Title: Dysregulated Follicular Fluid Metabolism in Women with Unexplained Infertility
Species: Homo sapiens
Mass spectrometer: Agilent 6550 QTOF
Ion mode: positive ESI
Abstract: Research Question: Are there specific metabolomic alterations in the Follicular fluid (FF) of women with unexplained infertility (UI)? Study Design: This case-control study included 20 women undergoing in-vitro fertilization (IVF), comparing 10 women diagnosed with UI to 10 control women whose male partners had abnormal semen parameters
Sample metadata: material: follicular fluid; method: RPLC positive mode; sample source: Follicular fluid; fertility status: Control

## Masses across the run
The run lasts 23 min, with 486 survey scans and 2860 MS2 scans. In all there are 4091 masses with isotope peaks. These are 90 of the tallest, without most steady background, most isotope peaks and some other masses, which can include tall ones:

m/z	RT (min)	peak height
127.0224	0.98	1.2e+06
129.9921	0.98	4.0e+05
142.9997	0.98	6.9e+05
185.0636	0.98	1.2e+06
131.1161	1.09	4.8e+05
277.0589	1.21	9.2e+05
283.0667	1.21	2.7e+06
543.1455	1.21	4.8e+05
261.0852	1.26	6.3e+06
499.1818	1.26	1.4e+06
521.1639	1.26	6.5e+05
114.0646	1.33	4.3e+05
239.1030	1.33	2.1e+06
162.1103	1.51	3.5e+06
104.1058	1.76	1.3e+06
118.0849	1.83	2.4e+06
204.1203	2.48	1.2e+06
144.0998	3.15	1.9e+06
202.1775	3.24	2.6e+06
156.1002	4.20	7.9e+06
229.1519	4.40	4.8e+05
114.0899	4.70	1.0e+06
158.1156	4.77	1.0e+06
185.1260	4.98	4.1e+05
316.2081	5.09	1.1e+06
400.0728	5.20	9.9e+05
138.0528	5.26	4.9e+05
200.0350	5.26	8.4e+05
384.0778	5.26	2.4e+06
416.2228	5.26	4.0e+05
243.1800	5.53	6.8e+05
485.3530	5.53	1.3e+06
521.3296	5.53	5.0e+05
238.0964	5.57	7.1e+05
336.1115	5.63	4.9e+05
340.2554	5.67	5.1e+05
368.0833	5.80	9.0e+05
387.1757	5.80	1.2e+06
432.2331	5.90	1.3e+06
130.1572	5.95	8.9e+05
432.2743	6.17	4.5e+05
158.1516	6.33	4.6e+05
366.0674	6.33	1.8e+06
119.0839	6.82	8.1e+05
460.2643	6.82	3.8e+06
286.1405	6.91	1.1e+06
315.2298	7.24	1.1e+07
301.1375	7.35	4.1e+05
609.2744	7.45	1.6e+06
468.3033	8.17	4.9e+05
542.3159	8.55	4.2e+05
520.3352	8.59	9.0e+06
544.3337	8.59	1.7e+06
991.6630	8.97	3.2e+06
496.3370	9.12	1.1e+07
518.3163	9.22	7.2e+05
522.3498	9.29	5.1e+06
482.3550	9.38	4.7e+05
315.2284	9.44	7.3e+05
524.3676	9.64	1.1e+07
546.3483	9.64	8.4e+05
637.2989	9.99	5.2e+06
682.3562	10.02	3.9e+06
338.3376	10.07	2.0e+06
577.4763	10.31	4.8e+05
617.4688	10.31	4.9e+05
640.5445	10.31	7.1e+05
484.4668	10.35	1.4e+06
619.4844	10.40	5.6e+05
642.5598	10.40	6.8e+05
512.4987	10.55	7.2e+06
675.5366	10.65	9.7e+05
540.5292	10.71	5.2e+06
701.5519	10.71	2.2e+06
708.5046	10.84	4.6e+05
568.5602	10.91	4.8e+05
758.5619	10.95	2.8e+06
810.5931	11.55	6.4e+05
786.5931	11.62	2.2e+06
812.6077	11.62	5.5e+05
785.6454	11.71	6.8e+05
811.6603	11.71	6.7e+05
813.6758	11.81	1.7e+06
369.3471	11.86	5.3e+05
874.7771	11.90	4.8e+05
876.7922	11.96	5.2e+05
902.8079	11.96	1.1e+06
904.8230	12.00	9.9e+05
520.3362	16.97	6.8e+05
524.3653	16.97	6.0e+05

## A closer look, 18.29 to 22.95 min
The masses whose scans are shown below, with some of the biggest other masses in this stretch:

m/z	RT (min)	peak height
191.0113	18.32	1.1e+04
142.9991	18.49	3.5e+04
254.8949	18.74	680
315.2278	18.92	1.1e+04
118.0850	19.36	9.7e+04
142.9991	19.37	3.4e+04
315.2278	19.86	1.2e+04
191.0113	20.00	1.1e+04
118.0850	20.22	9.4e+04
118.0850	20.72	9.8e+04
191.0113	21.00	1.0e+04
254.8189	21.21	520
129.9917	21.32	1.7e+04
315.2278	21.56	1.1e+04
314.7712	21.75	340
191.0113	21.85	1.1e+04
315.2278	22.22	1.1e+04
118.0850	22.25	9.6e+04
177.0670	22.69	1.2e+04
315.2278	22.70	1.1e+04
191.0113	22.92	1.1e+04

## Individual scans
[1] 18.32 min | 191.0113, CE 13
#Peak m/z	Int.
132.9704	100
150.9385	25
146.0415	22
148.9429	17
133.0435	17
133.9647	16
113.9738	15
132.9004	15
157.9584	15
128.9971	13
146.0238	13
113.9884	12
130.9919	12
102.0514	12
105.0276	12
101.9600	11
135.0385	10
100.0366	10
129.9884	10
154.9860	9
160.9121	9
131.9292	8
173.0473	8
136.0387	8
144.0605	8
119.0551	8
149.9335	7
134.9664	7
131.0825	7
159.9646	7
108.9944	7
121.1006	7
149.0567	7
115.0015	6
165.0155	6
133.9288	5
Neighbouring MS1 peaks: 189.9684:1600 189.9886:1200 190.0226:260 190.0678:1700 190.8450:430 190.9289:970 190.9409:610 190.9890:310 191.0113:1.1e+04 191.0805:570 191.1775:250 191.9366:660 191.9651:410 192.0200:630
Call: Small ions: 115.0015 C4H3O4+.

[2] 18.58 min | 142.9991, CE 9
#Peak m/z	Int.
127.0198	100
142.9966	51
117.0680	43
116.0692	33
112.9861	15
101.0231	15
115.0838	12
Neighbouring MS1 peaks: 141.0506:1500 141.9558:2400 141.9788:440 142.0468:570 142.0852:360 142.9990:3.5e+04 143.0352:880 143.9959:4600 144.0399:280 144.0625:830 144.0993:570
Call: Likely inorganic or metal-containing ion. A better scan would help confirm this.

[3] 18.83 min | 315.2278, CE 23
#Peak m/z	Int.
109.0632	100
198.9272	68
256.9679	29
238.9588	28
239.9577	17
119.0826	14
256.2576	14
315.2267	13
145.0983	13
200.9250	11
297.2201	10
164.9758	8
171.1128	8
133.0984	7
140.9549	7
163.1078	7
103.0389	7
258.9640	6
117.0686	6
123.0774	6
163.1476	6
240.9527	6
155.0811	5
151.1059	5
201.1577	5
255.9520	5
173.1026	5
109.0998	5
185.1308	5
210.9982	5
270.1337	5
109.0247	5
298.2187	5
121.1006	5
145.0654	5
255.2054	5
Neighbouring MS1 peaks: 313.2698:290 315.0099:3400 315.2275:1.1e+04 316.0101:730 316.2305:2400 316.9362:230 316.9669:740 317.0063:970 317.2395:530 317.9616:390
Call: Best ion formula, uncertain: C21H31O2+. The call may need more than this one scan. Much of the strong signal is not assigned to this ion.

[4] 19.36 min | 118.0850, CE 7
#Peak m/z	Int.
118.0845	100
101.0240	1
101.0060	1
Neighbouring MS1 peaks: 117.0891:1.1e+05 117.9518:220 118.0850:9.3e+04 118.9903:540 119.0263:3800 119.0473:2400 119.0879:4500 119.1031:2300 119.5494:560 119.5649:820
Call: Best ion formula, uncertain: C5H12NO2+. A better scan would help confirm this.

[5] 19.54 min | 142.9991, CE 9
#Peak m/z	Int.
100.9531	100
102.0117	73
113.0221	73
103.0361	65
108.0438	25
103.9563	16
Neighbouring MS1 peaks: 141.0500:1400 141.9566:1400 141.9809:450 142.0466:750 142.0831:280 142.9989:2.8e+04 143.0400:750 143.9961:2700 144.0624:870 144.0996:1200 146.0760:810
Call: Losses from the precursor: C3H6 to 100.9531.

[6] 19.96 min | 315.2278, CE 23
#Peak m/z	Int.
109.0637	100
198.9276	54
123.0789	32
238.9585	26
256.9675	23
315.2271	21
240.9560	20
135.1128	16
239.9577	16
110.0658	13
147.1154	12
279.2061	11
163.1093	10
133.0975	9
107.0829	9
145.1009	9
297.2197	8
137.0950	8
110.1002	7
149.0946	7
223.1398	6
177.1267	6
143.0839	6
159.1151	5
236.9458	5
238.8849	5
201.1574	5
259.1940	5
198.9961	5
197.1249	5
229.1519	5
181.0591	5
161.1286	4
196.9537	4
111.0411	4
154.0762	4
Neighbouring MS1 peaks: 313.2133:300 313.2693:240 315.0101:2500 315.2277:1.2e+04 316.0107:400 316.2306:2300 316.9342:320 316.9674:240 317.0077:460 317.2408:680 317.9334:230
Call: [M+H]+ of C21H30O2, probably progesterone, CC(=O)C1CCC2C3CCC4=CC(=O)CCC4(C)C3CCC12C.

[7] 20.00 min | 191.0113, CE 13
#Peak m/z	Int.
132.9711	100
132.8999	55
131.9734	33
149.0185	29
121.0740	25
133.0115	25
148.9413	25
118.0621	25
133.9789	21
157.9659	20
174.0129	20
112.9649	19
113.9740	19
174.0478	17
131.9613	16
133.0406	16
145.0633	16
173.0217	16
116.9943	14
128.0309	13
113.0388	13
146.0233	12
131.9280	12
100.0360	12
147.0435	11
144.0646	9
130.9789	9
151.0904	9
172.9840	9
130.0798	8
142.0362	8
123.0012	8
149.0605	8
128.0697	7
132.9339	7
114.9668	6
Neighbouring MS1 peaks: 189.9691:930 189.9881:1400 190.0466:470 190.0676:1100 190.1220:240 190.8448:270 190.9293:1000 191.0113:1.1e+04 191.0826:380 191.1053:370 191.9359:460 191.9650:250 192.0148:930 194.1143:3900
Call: Losses from the precursor: C6H6 to 112.9649.

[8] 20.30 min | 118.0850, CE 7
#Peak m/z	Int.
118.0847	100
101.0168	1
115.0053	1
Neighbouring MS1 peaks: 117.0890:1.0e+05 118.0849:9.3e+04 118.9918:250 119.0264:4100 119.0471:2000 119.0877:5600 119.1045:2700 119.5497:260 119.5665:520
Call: Ion formula C5H12NO2+; adduct and structure open. A better scan would help confirm this.

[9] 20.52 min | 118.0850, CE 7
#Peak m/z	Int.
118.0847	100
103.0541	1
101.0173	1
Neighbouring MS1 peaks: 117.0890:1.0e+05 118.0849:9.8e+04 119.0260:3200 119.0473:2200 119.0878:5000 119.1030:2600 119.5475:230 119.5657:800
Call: Ion formula C5H12NO2+; adduct and structure open. A better scan would help confirm this.

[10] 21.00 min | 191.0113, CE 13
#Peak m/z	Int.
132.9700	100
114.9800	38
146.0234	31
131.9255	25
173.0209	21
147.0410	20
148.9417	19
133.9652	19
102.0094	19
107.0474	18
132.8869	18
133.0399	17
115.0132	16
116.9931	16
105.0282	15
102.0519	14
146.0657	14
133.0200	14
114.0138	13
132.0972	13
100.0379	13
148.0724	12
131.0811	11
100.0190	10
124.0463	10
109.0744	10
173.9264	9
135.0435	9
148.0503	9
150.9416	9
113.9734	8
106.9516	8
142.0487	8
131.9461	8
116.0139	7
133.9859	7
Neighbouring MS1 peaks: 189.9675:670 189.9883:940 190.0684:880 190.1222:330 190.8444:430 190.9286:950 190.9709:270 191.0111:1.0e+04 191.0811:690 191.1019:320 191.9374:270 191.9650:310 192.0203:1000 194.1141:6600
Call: Small ions: 100.0379 C4H6NO2+.

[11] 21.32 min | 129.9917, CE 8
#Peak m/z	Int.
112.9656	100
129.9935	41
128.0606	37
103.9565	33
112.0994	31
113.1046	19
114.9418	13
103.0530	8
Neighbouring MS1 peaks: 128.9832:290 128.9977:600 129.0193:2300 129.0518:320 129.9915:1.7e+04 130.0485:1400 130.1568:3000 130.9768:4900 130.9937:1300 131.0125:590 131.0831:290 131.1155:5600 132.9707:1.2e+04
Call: Losses from the precursor: NH3 to 112.9656.

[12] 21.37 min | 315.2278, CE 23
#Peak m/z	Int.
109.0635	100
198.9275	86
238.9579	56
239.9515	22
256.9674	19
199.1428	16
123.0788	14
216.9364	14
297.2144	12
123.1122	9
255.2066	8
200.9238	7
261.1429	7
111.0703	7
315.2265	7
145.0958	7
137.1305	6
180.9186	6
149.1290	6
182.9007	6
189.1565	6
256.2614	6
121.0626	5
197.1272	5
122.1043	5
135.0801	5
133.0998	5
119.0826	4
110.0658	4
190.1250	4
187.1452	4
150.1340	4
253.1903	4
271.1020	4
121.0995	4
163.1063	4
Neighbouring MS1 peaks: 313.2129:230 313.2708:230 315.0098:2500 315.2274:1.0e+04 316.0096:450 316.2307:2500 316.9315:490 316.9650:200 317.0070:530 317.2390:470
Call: Best ion formula, uncertain: C19H32NaO2+. A better scan would help confirm this. Much of the strong signal is not assigned to this ion.

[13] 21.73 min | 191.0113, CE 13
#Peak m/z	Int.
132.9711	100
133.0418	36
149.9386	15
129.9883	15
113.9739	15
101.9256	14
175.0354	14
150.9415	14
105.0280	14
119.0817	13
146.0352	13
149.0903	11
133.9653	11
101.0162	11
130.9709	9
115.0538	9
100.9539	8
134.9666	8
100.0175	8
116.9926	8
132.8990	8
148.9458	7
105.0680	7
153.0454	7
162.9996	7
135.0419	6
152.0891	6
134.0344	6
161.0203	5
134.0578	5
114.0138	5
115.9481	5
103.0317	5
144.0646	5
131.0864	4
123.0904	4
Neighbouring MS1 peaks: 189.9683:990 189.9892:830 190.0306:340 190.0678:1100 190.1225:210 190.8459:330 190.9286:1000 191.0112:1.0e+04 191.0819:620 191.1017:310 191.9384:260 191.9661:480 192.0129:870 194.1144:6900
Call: No confident match or formula.

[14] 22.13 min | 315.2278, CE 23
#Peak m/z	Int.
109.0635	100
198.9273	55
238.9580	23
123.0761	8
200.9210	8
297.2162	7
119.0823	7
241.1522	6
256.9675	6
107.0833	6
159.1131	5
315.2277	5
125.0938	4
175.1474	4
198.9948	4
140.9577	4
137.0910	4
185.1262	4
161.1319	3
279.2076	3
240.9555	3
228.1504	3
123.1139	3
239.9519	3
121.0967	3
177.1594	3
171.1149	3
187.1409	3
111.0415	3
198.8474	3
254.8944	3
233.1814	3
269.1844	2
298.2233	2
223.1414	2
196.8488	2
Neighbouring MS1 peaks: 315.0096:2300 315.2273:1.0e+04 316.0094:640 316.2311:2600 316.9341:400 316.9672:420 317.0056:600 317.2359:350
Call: [M+H]+ of C21H30O2, probably progesterone, CC(=O)C1CCC2C3CCC4=CC(=O)CCC4(C)C3CCC12C. Class: Steroids and steroid derivatives.
Fragment ions: 109.0635 = C7H9O+; 315.2277 = C21H31O2+ (precursor)
Structure candidates for C21H30O2 [M+H]+, most likely first: progesterone, CC(=O)C1CCC2C3CCC4=CC(=O)CCC4(C)C3CCC12C 0.79; none of these 0.21

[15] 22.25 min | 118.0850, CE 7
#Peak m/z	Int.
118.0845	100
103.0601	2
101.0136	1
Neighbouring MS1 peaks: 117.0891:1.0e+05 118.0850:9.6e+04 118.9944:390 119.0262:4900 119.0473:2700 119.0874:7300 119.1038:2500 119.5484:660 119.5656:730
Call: Best ion formula, uncertain: C5H12NO2+. A better scan would help confirm this.

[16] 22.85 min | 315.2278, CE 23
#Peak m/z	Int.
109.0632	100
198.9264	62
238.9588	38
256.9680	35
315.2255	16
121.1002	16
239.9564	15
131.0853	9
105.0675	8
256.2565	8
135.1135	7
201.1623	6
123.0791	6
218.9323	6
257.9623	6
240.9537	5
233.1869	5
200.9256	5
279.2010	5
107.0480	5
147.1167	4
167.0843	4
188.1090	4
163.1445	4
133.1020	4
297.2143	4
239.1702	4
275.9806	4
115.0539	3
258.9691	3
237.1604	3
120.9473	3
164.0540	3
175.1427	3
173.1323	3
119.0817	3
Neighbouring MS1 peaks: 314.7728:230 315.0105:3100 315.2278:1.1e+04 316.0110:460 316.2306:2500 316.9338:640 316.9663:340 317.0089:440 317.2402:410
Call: [M+H]+ of C21H30O2, probably progesterone, CC(=O)C1CCC2C3CCC4=CC(=O)CCC4(C)C3CCC12C. Much of the strong signal is not assigned to this ion.

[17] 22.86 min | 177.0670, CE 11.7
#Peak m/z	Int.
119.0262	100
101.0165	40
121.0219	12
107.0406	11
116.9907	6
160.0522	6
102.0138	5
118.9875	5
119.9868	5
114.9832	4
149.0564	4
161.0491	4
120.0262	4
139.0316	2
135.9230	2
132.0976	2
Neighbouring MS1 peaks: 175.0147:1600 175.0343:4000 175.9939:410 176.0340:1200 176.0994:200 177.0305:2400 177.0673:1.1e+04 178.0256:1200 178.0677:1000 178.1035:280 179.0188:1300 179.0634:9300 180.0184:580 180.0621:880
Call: Candidate ion formulas, none certain: C6H13N2O2S+, score 0.10.

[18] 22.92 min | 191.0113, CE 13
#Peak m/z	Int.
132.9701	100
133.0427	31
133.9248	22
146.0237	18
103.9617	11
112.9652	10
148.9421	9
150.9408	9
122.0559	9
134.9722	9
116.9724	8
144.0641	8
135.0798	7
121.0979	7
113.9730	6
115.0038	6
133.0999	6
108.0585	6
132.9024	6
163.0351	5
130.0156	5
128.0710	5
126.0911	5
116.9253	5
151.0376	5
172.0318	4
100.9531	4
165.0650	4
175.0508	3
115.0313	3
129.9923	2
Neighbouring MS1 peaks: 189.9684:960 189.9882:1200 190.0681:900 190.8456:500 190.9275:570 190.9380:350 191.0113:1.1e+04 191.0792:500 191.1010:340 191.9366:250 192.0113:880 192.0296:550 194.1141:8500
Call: Losses from the precursor: C6H6 to 112.9652.

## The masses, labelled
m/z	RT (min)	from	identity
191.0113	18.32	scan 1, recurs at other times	unknown (perhaps background, or a peak's tail)
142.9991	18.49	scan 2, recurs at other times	probably an inorganic or metal-containing ion (perhaps background, or a peak's tail)
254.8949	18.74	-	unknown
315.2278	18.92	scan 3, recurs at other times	tentatively C21H31O2+ (the spectrum may be mixed) (perhaps background, or a peak's tail)
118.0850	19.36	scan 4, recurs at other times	tentatively C5H12NO2+ (perhaps background, or a peak's tail)
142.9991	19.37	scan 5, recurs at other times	unknown (perhaps background, or a peak's tail)
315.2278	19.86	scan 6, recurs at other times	likely progesterone, C21H30O2 [M+H]+ (perhaps background, or a peak's tail)
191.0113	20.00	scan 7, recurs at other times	unknown (perhaps background, or a peak's tail)
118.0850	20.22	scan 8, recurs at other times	probably C5H12NO2+ (perhaps background, or a peak's tail)
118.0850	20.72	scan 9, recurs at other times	probably C5H12NO2+ (perhaps background, or a peak's tail)
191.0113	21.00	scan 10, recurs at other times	unknown (perhaps background, or a peak's tail)
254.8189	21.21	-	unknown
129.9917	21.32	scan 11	unknown
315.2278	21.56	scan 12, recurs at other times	tentatively C19H32NaO2+ (the spectrum may be mixed) (perhaps background, or a peak's tail)
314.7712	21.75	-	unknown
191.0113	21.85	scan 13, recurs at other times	unknown (perhaps background, or a peak's tail)
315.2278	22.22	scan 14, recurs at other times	likely progesterone, C21H30O2 [M+H]+ (perhaps background, or a peak's tail)
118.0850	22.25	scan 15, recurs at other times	tentatively C5H12NO2+ (perhaps background, or a peak's tail)
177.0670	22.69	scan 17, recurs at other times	unknown (perhaps background, or a peak's tail)
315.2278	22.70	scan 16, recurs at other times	likely progesterone, C21H30O2 [M+H]+ (the spectrum may be mixed) (perhaps background, or a peak's tail)
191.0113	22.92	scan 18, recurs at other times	unknown (perhaps background, or a peak's tail)